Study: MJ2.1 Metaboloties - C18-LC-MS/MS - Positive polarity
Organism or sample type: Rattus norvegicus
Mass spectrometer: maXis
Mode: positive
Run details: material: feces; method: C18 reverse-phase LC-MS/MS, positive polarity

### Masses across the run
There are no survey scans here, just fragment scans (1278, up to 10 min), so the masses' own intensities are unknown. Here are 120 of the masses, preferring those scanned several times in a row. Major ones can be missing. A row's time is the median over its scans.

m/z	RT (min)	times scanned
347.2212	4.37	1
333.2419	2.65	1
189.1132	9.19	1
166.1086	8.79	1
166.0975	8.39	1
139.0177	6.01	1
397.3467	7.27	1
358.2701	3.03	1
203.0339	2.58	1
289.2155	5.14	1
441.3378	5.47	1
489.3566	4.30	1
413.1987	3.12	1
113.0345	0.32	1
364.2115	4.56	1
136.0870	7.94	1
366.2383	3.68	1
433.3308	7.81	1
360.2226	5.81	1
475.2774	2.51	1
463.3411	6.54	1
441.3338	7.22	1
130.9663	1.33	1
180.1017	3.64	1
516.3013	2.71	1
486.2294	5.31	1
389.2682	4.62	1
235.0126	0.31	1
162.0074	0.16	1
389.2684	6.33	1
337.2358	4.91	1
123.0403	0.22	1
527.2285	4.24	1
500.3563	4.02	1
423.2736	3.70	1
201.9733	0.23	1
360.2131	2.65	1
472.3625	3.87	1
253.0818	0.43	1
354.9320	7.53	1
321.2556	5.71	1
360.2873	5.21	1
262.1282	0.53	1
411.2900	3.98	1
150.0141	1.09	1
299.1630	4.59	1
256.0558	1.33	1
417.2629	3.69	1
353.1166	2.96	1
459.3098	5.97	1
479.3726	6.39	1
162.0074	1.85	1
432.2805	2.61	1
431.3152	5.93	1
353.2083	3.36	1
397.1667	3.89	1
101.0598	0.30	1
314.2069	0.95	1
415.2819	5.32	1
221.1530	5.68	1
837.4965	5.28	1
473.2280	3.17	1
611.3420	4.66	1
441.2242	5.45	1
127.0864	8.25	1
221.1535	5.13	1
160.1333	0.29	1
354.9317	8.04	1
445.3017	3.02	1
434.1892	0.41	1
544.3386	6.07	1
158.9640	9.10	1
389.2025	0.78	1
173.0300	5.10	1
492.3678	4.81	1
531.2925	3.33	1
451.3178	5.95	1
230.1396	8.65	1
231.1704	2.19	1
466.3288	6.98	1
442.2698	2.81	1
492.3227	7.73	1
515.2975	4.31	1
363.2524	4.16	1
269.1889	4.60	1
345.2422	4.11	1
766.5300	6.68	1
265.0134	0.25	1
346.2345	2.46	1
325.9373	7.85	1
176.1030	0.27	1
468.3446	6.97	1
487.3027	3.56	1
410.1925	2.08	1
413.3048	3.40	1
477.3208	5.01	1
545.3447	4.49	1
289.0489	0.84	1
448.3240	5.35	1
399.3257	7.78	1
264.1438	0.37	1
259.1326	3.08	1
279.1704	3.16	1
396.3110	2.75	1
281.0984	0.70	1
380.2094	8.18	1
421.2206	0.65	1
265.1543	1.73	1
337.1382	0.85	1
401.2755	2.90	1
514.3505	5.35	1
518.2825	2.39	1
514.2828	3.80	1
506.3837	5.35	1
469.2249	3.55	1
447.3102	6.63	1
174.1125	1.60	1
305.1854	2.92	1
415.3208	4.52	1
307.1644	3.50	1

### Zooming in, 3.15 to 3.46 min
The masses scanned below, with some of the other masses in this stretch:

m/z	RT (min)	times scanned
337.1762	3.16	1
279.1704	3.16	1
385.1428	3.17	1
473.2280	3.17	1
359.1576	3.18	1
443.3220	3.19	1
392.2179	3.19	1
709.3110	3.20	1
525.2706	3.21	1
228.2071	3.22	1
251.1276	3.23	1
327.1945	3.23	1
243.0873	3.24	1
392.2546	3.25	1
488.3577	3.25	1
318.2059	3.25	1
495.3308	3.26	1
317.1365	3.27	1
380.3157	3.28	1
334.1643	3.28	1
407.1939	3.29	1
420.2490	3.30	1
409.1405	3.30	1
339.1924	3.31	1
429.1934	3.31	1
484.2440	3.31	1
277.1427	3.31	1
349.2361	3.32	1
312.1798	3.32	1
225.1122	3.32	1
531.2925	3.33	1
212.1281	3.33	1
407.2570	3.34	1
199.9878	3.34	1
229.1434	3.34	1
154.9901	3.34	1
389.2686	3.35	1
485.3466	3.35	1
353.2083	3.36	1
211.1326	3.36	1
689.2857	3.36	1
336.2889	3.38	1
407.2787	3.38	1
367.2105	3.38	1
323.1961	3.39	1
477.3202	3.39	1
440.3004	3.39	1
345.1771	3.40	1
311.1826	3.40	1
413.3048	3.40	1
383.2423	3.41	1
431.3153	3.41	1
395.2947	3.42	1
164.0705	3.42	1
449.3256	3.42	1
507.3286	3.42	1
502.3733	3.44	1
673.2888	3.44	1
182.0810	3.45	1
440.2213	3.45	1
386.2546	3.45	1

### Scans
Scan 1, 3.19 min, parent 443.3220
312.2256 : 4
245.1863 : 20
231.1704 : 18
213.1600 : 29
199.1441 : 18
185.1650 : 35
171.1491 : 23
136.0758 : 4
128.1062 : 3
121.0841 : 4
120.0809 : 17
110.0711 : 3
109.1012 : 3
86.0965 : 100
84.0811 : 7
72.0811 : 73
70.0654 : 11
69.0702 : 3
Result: Ion C22H43N4O5+, likely [M+H]+ of C22H42N4O5; structure open. Likely class: Polypeptides.
Fragment ions: 245.1863 C12H25N2O3+; 231.1704 C11H23N2O3+; 213.1600 C11H21N2O2+; 199.1441 C10H19N2O2+; 185.1650 C10H21N2O+; 171.1491 C9H19N2O+; 136.0758 C8H10NO+; 120.0809 C8H10N+; 86.0965 C5H12N+; 84.0811 C5H10N+; 72.0811 C4H10N+; 70.0654 C4H8N+

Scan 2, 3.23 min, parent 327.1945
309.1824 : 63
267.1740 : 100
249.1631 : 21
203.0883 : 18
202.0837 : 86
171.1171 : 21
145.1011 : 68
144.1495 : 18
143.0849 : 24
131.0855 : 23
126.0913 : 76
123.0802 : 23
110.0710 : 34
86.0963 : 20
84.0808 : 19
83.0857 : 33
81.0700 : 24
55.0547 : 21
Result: Neutral losses: C2H4O2 to 267.1740. Fragments with one fitting formula: 171.1171 C13H15+, 145.1011 C11H13+, 144.1495 C7H18N3+, 143.0849 C11H11+, 131.0855 C10H11+, 126.0913 C7H12NO+, 123.0802 C8H11O+, 110.0710 C5H8N3+, 86.0963 C5H12N+, 84.0808 C5H10N+, 83.0857 C6H11+, 81.0700 C6H9+, 55.0547 C4H7+. Possible markers: 110.0710 (histidine immonium), 86.0963 (leucine or isoleucine immonium), 84.0808 (lysine or pipecolate immonium).

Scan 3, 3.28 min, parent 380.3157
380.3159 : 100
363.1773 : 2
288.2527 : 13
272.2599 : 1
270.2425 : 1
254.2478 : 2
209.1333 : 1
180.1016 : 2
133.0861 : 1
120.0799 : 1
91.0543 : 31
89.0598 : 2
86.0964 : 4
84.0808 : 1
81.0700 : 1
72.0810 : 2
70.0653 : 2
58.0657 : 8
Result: Ion formula C23H42NO3+; adduct and structure open.
Fragment ions: 380.3159 C23H42NO3+ (precursor); 288.2527 C16H34NO3+ loss of C7H8; 270.2425 C16H32NO2+; 254.2478 C16H32NO+; 180.1016 C10H14NO2+; 91.0543 C7H7+; 86.0964 C5H12N+; 84.0808 C5H10N+; 81.0700 C6H9+; 72.0810 C4H10N+; 70.0653 C4H8N+; 58.0657 C3H8N+

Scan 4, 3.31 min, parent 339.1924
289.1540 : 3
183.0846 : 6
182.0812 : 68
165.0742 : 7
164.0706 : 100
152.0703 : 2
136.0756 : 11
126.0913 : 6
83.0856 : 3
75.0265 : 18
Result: Tentative composition C20H28NaO3+. Another ion of the same compound would help confirm this. Some main peaks are unassigned, so the spectrum may be mixed.

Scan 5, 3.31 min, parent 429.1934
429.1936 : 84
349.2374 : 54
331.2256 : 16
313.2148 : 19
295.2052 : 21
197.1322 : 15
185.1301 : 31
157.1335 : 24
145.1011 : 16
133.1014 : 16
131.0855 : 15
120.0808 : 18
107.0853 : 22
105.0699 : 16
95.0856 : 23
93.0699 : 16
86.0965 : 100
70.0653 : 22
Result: Neutral losses: SO3 to 349.2374. Fragments with one fitting formula: 157.1335 C8H17N2O+, 145.1011 C11H13+, 133.1014 C10H13+, 131.0855 C10H11+, 120.0808 C8H10N+, 107.0853 C8H11+, 105.0699 C8H9+, 95.0856 C7H11+, 93.0699 C7H9+, 86.0965 C5H12N+, 70.0653 C4H8N+. Possible markers: 120.0808 (phenylalanine immonium), 86.0965 (leucine or isoleucine immonium), 70.0653 (proline immonium).

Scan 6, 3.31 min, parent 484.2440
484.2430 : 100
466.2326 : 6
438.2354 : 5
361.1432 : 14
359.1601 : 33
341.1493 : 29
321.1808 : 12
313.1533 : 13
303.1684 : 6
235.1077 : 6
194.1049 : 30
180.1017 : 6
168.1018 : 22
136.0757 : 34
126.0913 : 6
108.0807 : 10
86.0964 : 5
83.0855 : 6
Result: Ion formula C26H34N3O6+; adduct and structure open.
Fragment ions: 484.2430 C26H34N3O6+ (precursor); 466.2326 C26H32N3O5+ loss of H2O; 361.1432 C23H21O4+; 359.1601 C19H23N2O5+; 341.1493 C19H21N2O4+; 321.1808 C17H25N2O4+; 313.1533 C15H23NO6+•; 235.1077 C12H15N2O3+; 194.1049 C10H14N2O2+•; 180.1017 C10H14NO2+; 168.1018 C9H14NO2+; 136.0757 C8H10NO+; 126.0913 C7H12NO+; 108.0807 C7H10N+; 86.0964 C5H12N+; 83.0855 C6H11+

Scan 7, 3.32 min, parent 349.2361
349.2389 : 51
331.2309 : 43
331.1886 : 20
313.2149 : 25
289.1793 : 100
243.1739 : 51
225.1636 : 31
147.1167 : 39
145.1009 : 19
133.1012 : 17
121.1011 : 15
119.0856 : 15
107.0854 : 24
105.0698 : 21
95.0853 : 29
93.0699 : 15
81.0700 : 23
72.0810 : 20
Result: Ion C21H33O4+, likely [M+H]+ of C21H32O4; structure open.
Structure candidates for C21H32O4 [M+H]+, most likely first: Alfadolone, CC12CC(=O)C3C(CCC4CC(O)CCC43C)C1CCC2C(=O)CO: 0.50; CC(=O)C1(O)CCC2C3CCC4CC(O)CCC4(C)C3C(=O)CC21C: 0.10; CC(=O)C1CCC2C3CCC4CC(O)C(O)CC4(C)C3C(=O)CC12C: 0.08; CC(=O)C1(O)CCC2C3CC(=O)C4CC(O)CCC4(C)C3CCC21C: 0.05; CC1(O)OC2OC3CC24C(CCC14)C1CCC2CC(O)CCC2(C)C31: 0.04; other: 0.23
Fragment ions: 349.2389 C21H33O4+ (precursor); 289.1793 C18H25O3+ loss of C3H8O; 243.1739 C17H23O+; 147.1167 C11H15+; 145.1009 C11H13+; 133.1012 C10H13+; 121.1011 C9H13+; 119.0856 C9H11+; 107.0854 C8H11+; 105.0698 C8H9+; 95.0853 C7H11+; 93.0699 C7H9+; 81.0700 C6H9+

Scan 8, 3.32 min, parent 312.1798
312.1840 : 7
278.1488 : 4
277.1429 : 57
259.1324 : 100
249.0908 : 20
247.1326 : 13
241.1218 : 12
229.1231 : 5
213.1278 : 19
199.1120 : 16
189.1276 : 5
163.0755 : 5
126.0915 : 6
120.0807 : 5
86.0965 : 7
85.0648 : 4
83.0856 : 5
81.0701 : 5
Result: Tentative composition C16H26NO5+.
Fragment ions: 312.1840 C16H26NO5+ (precursor); 277.1429 C16H21O4+ loss of H2O + NH3; 259.1324 C16H19O3+ loss of 2 H2O + NH3; 247.1326 C15H19O3+; 241.1218 C16H17O2+; 229.1231 C15H17O2+; 213.1278 C15H17O+; 199.1120 C14H15O+; 189.1276 C13H17O+; 163.0755 C10H11O2+; 85.0648 C5H9O+; 83.0856 C6H11+; 81.0701 C6H9+

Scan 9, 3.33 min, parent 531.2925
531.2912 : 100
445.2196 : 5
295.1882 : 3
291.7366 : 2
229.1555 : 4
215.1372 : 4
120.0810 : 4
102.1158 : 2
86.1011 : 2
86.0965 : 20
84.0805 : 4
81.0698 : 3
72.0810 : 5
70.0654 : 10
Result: Fragments with one fitting formula: 120.0810 C8H10N+, 86.0965 C5H12N+, 84.0805 C5H10N+, 81.0698 C6H9+, 72.0810 C4H10N+, 70.0654 C4H8N+. Possible markers: 120.0810 (phenylalanine immonium), 86.0965 (leucine or isoleucine immonium), 84.0805 (lysine or pipecolate immonium).

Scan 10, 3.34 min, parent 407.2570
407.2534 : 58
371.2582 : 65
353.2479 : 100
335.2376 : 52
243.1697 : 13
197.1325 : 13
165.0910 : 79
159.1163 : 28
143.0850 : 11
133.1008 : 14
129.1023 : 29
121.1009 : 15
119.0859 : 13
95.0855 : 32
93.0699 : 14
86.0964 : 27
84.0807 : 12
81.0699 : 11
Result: Fragments with one fitting formula: 159.1163 C12H15+, 143.0850 C11H11+, 133.1008 C10H13+, 129.1023 C6H13N2O+, 121.1009 C9H13+, 119.0859 C9H11+, 95.0855 C7H11+, 93.0699 C7H9+, 86.0964 C5H12N+, 84.0807 C5H10N+, 81.0699 C6H9+. Possible markers: 86.0964 (leucine or isoleucine immonium).

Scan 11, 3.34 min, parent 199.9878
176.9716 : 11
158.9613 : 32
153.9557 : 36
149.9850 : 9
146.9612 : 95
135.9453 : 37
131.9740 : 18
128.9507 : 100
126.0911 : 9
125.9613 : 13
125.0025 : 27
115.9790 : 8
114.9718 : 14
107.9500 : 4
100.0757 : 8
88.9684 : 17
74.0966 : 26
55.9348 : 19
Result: Likely inorganic or metal-containing ion.

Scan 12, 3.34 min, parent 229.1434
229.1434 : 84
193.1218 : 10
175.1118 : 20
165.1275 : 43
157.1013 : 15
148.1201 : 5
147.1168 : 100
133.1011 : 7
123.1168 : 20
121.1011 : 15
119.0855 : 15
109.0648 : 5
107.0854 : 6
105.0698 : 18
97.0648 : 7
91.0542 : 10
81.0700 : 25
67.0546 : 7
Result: FA 12:2;O2, C12H20O4, [M+H]+ (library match). (fatty acid).
Fragment ions: 229.1434 C12H21O4+ (precursor); 193.1218 C12H17O2+ loss of 2 H2O; 175.1118 C12H15O+ loss of 3 H2O; 165.1275 C11H17O+ loss of CH2O2 + H2O; 157.1013 C12H13+; 147.1168 C11H15+; 133.1011 C10H13+; 123.1168 C9H15+; 121.1011 C9H13+; 119.0855 C9H11+; 109.0648 C7H9O+; 107.0854 C8H11+; 105.0698 C8H9+; 97.0648 C6H9O+; 91.0542 C7H7+; 81.0700 C6H9+; 67.0546 C5H7+

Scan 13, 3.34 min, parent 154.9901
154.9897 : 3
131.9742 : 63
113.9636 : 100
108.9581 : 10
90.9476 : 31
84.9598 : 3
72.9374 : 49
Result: Likely inorganic or metal-containing ion.

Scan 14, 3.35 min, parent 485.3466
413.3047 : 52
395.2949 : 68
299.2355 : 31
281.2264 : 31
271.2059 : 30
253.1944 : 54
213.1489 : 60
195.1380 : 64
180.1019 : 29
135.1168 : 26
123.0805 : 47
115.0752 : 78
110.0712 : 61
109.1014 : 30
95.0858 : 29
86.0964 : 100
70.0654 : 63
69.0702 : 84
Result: Fragments with one fitting formula: 135.1168 C10H15+, 123.0805 C8H11O+, 115.0752 C6H11O2+, 110.0712 C5H8N3+, 109.1014 C8H13+, 95.0858 C7H11+, 86.0964 C5H12N+, 70.0654 C4H8N+, 69.0702 C5H9+. Possible markers: 110.0712 (histidine immonium), 86.0964 (leucine or isoleucine immonium), 70.0654 (proline immonium).

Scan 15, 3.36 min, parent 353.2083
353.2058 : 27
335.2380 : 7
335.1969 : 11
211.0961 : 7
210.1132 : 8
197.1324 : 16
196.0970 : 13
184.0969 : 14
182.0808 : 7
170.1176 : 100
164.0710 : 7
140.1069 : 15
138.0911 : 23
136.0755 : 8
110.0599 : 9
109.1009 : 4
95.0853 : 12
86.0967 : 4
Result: Tentative composition C18H29N2O5+. A better scan would help confirm this.
Fragment ions: 353.2058 C18H29N2O5+ (precursor); 335.1969 C18H27N2O4+ loss of H2O; 211.0961 C11H15O4+; 210.1132 C11H16NO3+; 197.1324 C15H17+; 196.0970 C10H14NO3+; 184.0969 C9H14NO3+; 182.0808 C9H12NO3+; 170.1176 C9H16NO2+; 164.0710 C9H10NO2+; 140.1069 C8H14NO+; 138.0911 C8H12NO+; 136.0755 C8H10NO+; 110.0599 C6H8NO+; 109.1009 C8H13+; 95.0853 C7H11+; 86.0967 C5H12N+

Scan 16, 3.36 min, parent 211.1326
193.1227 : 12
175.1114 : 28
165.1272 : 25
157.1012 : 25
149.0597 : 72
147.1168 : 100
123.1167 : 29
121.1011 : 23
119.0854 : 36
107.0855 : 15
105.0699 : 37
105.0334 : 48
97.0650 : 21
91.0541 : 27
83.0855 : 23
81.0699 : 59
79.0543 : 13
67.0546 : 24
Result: Elutes with scan 12, and the two masses fit one molecule, C12H20O4, as [M+H]+ there and [M+H-H2O]+ here. Tentatively the lipid FA 12:2;O2 (C12H20O4, [M+H-H2O]+).
Fragment ions: 193.1227 C12H17O2+ loss of H2O; 175.1114 C12H15O+ loss of 2 H2O; 165.1272 C11H17O+ loss of CH2O2; 157.1012 C12H13+ loss of 3 H2O; 149.0597 C9H9O2+; 147.1168 C11H15+ loss of CH2O2 + H2O; 123.1167 C9H15+ loss of C3H4O3; 121.1011 C9H13+ loss of C3H6O3; 119.0854 C9H11+ loss of C3H8O3; 107.0855 C8H11+; 105.0699 C8H9+; 105.0334 C7H5O+; 97.0650 C6H9O+; 91.0541 C7H7+; 83.0855 C6H11+; 81.0699 C6H9+; 79.0543 C6H7+; 67.0546 C5H7+

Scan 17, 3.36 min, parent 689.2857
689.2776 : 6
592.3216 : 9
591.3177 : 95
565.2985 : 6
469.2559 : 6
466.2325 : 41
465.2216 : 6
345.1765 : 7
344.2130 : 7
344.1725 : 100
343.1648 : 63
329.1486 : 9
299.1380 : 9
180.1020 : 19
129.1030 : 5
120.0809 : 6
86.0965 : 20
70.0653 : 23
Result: Fragments with one fitting formula: 120.0809 C8H10N+, 86.0965 C5H12N+, 70.0653 C4H8N+. Possible markers: 86.0965 (leucine or isoleucine immonium), 70.0653 (proline immonium).

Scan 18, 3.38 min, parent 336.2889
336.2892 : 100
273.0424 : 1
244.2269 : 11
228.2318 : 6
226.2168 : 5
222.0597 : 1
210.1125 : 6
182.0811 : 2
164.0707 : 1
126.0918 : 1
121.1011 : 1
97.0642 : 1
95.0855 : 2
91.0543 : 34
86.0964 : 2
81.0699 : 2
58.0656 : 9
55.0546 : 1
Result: Ion C21H38NO2+, likely [M]+ of C21H38NO2; structure open. Likely class: Benzene and substituted derivatives.
Structure candidates for C21H38NO2 [M]+, most likely first: C[N+](C)(CCCCCCCCCCC(O)CO)Cc1ccccc1 (in silico): 0.19; other: 0.81
Fragment ions: 336.2892 C21H38NO2+ (precursor); 244.2269 C14H30NO2+ loss of C7H8; 228.2318 C14H30NO+; 226.2168 C14H28NO+; 97.0642 C6H9O+; 95.0855 C7H11+; 91.0543 C7H7+; 86.0964 C5H12N+; 81.0699 C6H9+; 58.0656 C3H8N+

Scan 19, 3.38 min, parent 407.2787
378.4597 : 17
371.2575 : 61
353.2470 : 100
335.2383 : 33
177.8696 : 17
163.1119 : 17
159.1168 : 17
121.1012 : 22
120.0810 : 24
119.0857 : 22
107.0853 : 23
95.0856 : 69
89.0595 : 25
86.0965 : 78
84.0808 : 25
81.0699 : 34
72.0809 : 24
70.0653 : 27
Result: Neutral losses: 2 H2O to 371.2575, 3 H2O to 353.2470. Fragments with one fitting formula: 163.1119 C11H15O+, 159.1168 C12H15+, 121.1012 C9H13+, 120.0810 C8H10N+, 119.0857 C9H11+, 107.0853 C8H11+, 95.0856 C7H11+, 89.0595 C4H9O2+, 86.0965 C5H12N+, 84.0808 C5H10N+, 81.0699 C6H9+, 72.0809 C4H10N+, 70.0653 C4H8N+. Possible markers: 120.0810 (phenylalanine immonium), 89.0595 (polyethylene glycol unit), 86.0965 (leucine or isoleucine immonium).

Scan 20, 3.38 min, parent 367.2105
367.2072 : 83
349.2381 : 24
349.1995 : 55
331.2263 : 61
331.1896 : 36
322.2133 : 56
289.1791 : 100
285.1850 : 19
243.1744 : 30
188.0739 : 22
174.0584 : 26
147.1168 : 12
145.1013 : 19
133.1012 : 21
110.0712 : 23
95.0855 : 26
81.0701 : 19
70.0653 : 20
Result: Neutral losses: H2O to 349.1995, 2 H2O to 331.1896. Fragments with one fitting formula: 147.1168 C11H15+, 145.1013 C11H13+, 133.1012 C10H13+, 110.0712 C5H8N3+, 95.0855 C7H11+, 81.0701 C6H9+, 70.0653 C4H8N+. Possible markers: 110.0712 (histidine immonium), 70.0653 (proline immonium).

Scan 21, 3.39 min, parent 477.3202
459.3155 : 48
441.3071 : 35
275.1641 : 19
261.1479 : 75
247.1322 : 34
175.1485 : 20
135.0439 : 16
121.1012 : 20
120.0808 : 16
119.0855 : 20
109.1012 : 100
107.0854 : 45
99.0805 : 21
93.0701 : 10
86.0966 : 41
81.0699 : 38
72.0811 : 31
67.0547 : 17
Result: Fragments with one fitting formula: 121.1012 C9H13+, 120.0808 C8H10N+, 119.0855 C9H11+, 109.1012 C8H13+, 107.0854 C8H11+, 99.0805 C6H11O+, 93.0701 C7H9+, 86.0966 C5H12N+, 81.0699 C6H9+, 72.0811 C4H10N+, 67.0547 C5H7+. Possible markers: 120.0808 (phenylalanine immonium), 86.0966 (leucine or isoleucine immonium).

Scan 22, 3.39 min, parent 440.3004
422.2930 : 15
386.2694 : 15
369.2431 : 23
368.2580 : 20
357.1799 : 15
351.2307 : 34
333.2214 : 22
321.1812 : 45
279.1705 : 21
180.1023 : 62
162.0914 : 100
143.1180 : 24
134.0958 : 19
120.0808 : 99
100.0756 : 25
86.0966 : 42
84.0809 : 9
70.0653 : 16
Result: Tentative composition C24H42NO6+. The call may need more than this one scan.
Fragment ions: 386.2694 C24H36NO3+ loss of 3 H2O; 369.2431 C24H33O3+; 368.2580 C24H34NO2+; 351.2307 C24H31O2+; 180.1023 C10H14NO2+; 162.0914 C10H12NO+

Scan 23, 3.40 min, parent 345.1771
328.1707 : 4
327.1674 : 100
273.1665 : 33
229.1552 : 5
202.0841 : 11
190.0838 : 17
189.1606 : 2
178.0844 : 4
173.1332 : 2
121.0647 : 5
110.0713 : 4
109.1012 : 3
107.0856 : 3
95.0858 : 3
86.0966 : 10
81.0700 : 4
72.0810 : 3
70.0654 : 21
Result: Neutral losses: H2O to 327.1674. Fragments with one fitting formula: 121.0647 C8H9O+, 86.0966 C5H12N+, 70.0654 C4H8N+. Possible markers: 70.0654 (proline immonium).

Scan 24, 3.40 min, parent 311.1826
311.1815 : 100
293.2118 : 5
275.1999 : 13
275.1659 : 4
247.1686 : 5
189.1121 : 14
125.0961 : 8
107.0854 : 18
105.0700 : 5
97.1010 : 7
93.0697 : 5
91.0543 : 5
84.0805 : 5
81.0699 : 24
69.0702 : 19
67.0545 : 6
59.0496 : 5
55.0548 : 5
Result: Fragments with one fitting formula: 125.0961 C8H13O+, 107.0854 C8H11+, 105.0700 C8H9+, 97.1010 C7H13+, 93.0697 C7H9+, 91.0543 C7H7+, 84.0805 C5H10N+, 81.0699 C6H9+, 69.0702 C5H9+, 67.0545 C5H7+, 59.0496 C3H7O+, 55.0548 C4H7+. Possible markers: 91.0543 (benzyl or tropylium), 84.0805 (lysine or pipecolate immonium).

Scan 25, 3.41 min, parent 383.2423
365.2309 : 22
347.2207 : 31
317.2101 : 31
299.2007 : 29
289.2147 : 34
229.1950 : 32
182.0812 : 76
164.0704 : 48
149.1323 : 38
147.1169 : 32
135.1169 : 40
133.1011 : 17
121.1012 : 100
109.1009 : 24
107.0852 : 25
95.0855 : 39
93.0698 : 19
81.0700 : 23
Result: Ion formula C21H35O6+; adduct and structure open. Another ion of the same compound would help confirm this.
Fragment ions: 365.2309 C21H33O5+ loss of H2O; 347.2207 C21H31O4+ loss of 2 H2O; 317.2101 C20H29O3+; 299.2007 C20H27O2+; 229.1950 C17H25+; 149.1323 C11H17+; 147.1169 C11H15+; 135.1169 C10H15+; 133.1011 C10H13+; 121.1012 C9H13+; 109.1009 C8H13+; 107.0852 C8H11+; 95.0855 C7H11+; 93.0698 C7H9+; 81.0700 C6H9+

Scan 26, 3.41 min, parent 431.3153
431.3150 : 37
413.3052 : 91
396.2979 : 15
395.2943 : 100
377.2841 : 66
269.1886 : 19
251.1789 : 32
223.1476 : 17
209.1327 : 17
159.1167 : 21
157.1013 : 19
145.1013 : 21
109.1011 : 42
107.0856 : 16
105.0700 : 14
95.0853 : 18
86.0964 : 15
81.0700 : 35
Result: Neutral losses: H2O to 413.3052, 2 H2O to 395.2943, 3 H2O to 377.2841. Fragments with one fitting formula: 159.1167 C12H15+, 157.1013 C12H13+, 145.1013 C11H13+, 109.1011 C8H13+, 107.0856 C8H11+, 105.0700 C8H9+, 95.0853 C7H11+, 86.0964 C5H12N+, 81.0700 C6H9+. Possible markers: 86.0964 (leucine or isoleucine immonium).

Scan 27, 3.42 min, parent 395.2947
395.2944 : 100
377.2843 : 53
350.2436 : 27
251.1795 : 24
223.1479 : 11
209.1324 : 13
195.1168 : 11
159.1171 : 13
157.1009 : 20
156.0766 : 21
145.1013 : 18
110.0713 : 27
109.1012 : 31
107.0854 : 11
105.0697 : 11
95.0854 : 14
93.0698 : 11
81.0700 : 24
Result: Neutral losses: H2O to 377.2843. Fragments with one fitting formula: 159.1171 C12H15+, 157.1009 C12H13+, 156.0766 C6H10N3O2+, 145.1013 C11H13+, 110.0713 C5H8N3+, 109.1012 C8H13+, 107.0854 C8H11+, 105.0697 C8H9+, 95.0854 C7H11+, 93.0698 C7H9+, 81.0700 C6H9+. Possible markers: 110.0713 (histidine immonium).

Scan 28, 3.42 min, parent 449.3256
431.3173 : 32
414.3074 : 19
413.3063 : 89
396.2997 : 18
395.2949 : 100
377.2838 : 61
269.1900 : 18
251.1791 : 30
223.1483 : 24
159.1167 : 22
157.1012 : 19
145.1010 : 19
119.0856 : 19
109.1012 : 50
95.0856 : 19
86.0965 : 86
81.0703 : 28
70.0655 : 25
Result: Neutral losses: 3 H2O to 395.2949. Fragments with one fitting formula: 159.1167 C12H15+, 157.1012 C12H13+, 145.1010 C11H13+, 119.0856 C9H11+, 109.1012 C8H13+, 95.0856 C7H11+, 86.0965 C5H12N+, 81.0703 C6H9+, 70.0655 C4H8N+. Possible markers: 86.0965 (leucine or isoleucine immonium), 70.0655 (proline immonium).

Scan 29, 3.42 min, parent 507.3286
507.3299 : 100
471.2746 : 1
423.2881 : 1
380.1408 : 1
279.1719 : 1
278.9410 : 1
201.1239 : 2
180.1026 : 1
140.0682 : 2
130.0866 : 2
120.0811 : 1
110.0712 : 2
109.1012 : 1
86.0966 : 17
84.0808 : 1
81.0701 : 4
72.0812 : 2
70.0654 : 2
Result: Fragments with one fitting formula: 130.0866 C6H12NO2+, 120.0811 C8H10N+, 110.0712 C5H8N3+, 109.1012 C8H13+, 86.0966 C5H12N+, 84.0808 C5H10N+, 81.0701 C6H9+, 72.0812 C4H10N+, 70.0654 C4H8N+. Possible markers: 86.0966 (leucine or isoleucine immonium).

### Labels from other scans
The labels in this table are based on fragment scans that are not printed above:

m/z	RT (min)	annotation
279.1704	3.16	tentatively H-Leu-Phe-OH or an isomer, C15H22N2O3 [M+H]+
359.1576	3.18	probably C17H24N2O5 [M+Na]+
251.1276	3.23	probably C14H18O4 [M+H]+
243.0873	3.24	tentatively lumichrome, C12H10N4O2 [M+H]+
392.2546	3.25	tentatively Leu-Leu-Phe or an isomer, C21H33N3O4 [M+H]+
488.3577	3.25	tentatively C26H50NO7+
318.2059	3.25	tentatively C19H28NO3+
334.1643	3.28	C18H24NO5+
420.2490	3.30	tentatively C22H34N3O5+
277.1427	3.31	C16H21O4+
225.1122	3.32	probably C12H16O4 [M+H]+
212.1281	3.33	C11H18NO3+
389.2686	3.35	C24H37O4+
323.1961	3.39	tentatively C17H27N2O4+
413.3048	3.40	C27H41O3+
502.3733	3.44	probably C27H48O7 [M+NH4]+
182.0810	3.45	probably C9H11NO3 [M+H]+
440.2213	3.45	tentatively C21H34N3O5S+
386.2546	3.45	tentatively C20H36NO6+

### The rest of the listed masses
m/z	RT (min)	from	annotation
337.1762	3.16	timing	probably [M+H]+ of the molecule that gives 359.1576 (C17H24N2O5)
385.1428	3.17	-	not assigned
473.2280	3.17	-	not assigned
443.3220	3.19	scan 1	probably C22H42N4O5 [M+H]+
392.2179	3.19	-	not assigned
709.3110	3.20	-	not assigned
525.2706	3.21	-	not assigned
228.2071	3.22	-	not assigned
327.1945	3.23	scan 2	not assigned
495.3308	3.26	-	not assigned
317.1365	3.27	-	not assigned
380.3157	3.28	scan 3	C23H42NO3+
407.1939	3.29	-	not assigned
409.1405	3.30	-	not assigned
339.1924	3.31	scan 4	tentatively C20H28NaO3+ (the spectrum may be mixed)
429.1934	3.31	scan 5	not assigned
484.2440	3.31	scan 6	C26H34N3O6+
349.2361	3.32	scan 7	probably C21H32O4 [M+H]+
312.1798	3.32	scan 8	tentatively C16H26NO5+
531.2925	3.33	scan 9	not assigned
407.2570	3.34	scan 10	not assigned
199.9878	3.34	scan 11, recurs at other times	probably an inorganic or metal-containing ion (perhaps background, or a peak's tail)
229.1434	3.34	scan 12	putatively FA 12:2;O2, C12H20O4 [M+H]+
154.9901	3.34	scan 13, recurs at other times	probably an inorganic or metal-containing ion (perhaps background, or a peak's tail)
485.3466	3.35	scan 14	not assigned
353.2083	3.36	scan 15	tentatively C18H29N2O5+
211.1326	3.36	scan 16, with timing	probably [M+H-H2O]+ of the molecule that gives 229.1434 (putatively FA 12:2;O2)
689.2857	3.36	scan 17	not assigned
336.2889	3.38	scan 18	probably C21H38NO2 [M]+
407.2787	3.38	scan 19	not assigned
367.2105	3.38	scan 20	not assigned
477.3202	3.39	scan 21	not assigned
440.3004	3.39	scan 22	tentatively C24H42NO6+
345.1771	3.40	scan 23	not assigned
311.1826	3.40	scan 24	not assigned
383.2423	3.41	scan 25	probably C21H35O6+
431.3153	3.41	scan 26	not assigned
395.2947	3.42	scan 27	not assigned
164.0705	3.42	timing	probably [M+H-H2O]+ of the molecule that gives 182.0810 (C9H11NO3)
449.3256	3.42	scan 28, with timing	probably [M+H-2H2O]+ of the molecule that gives 502.3733 (C27H48O7)
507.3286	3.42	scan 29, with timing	probably [M+Na]+ of the molecule that gives 502.3733 (C27H48O7)
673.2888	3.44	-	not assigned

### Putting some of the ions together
- At 3.18 min, 2 masses probably come from one molecule, C17H24N2O5: 359.1576 [M+Na]+ and 337.1762 [M+H]+.
- At 3.34 min, 2 masses probably come from one molecule, putatively FA 12:2;O2 (C12H20O4): 229.1434 [M+H]+ and 211.1326 [M+H-H2O]+.
- At 3.44 min, 3 masses probably come from one molecule, C27H48O7: 502.3733 [M+NH4]+, 507.3286 [M+Na]+ and 449.3256 [M+H-2H2O]+.
- At 3.45 min, 2 masses probably come from one molecule, C9H11NO3: 182.0810 [M+H]+ and 164.0705 [M+H-H2O]+.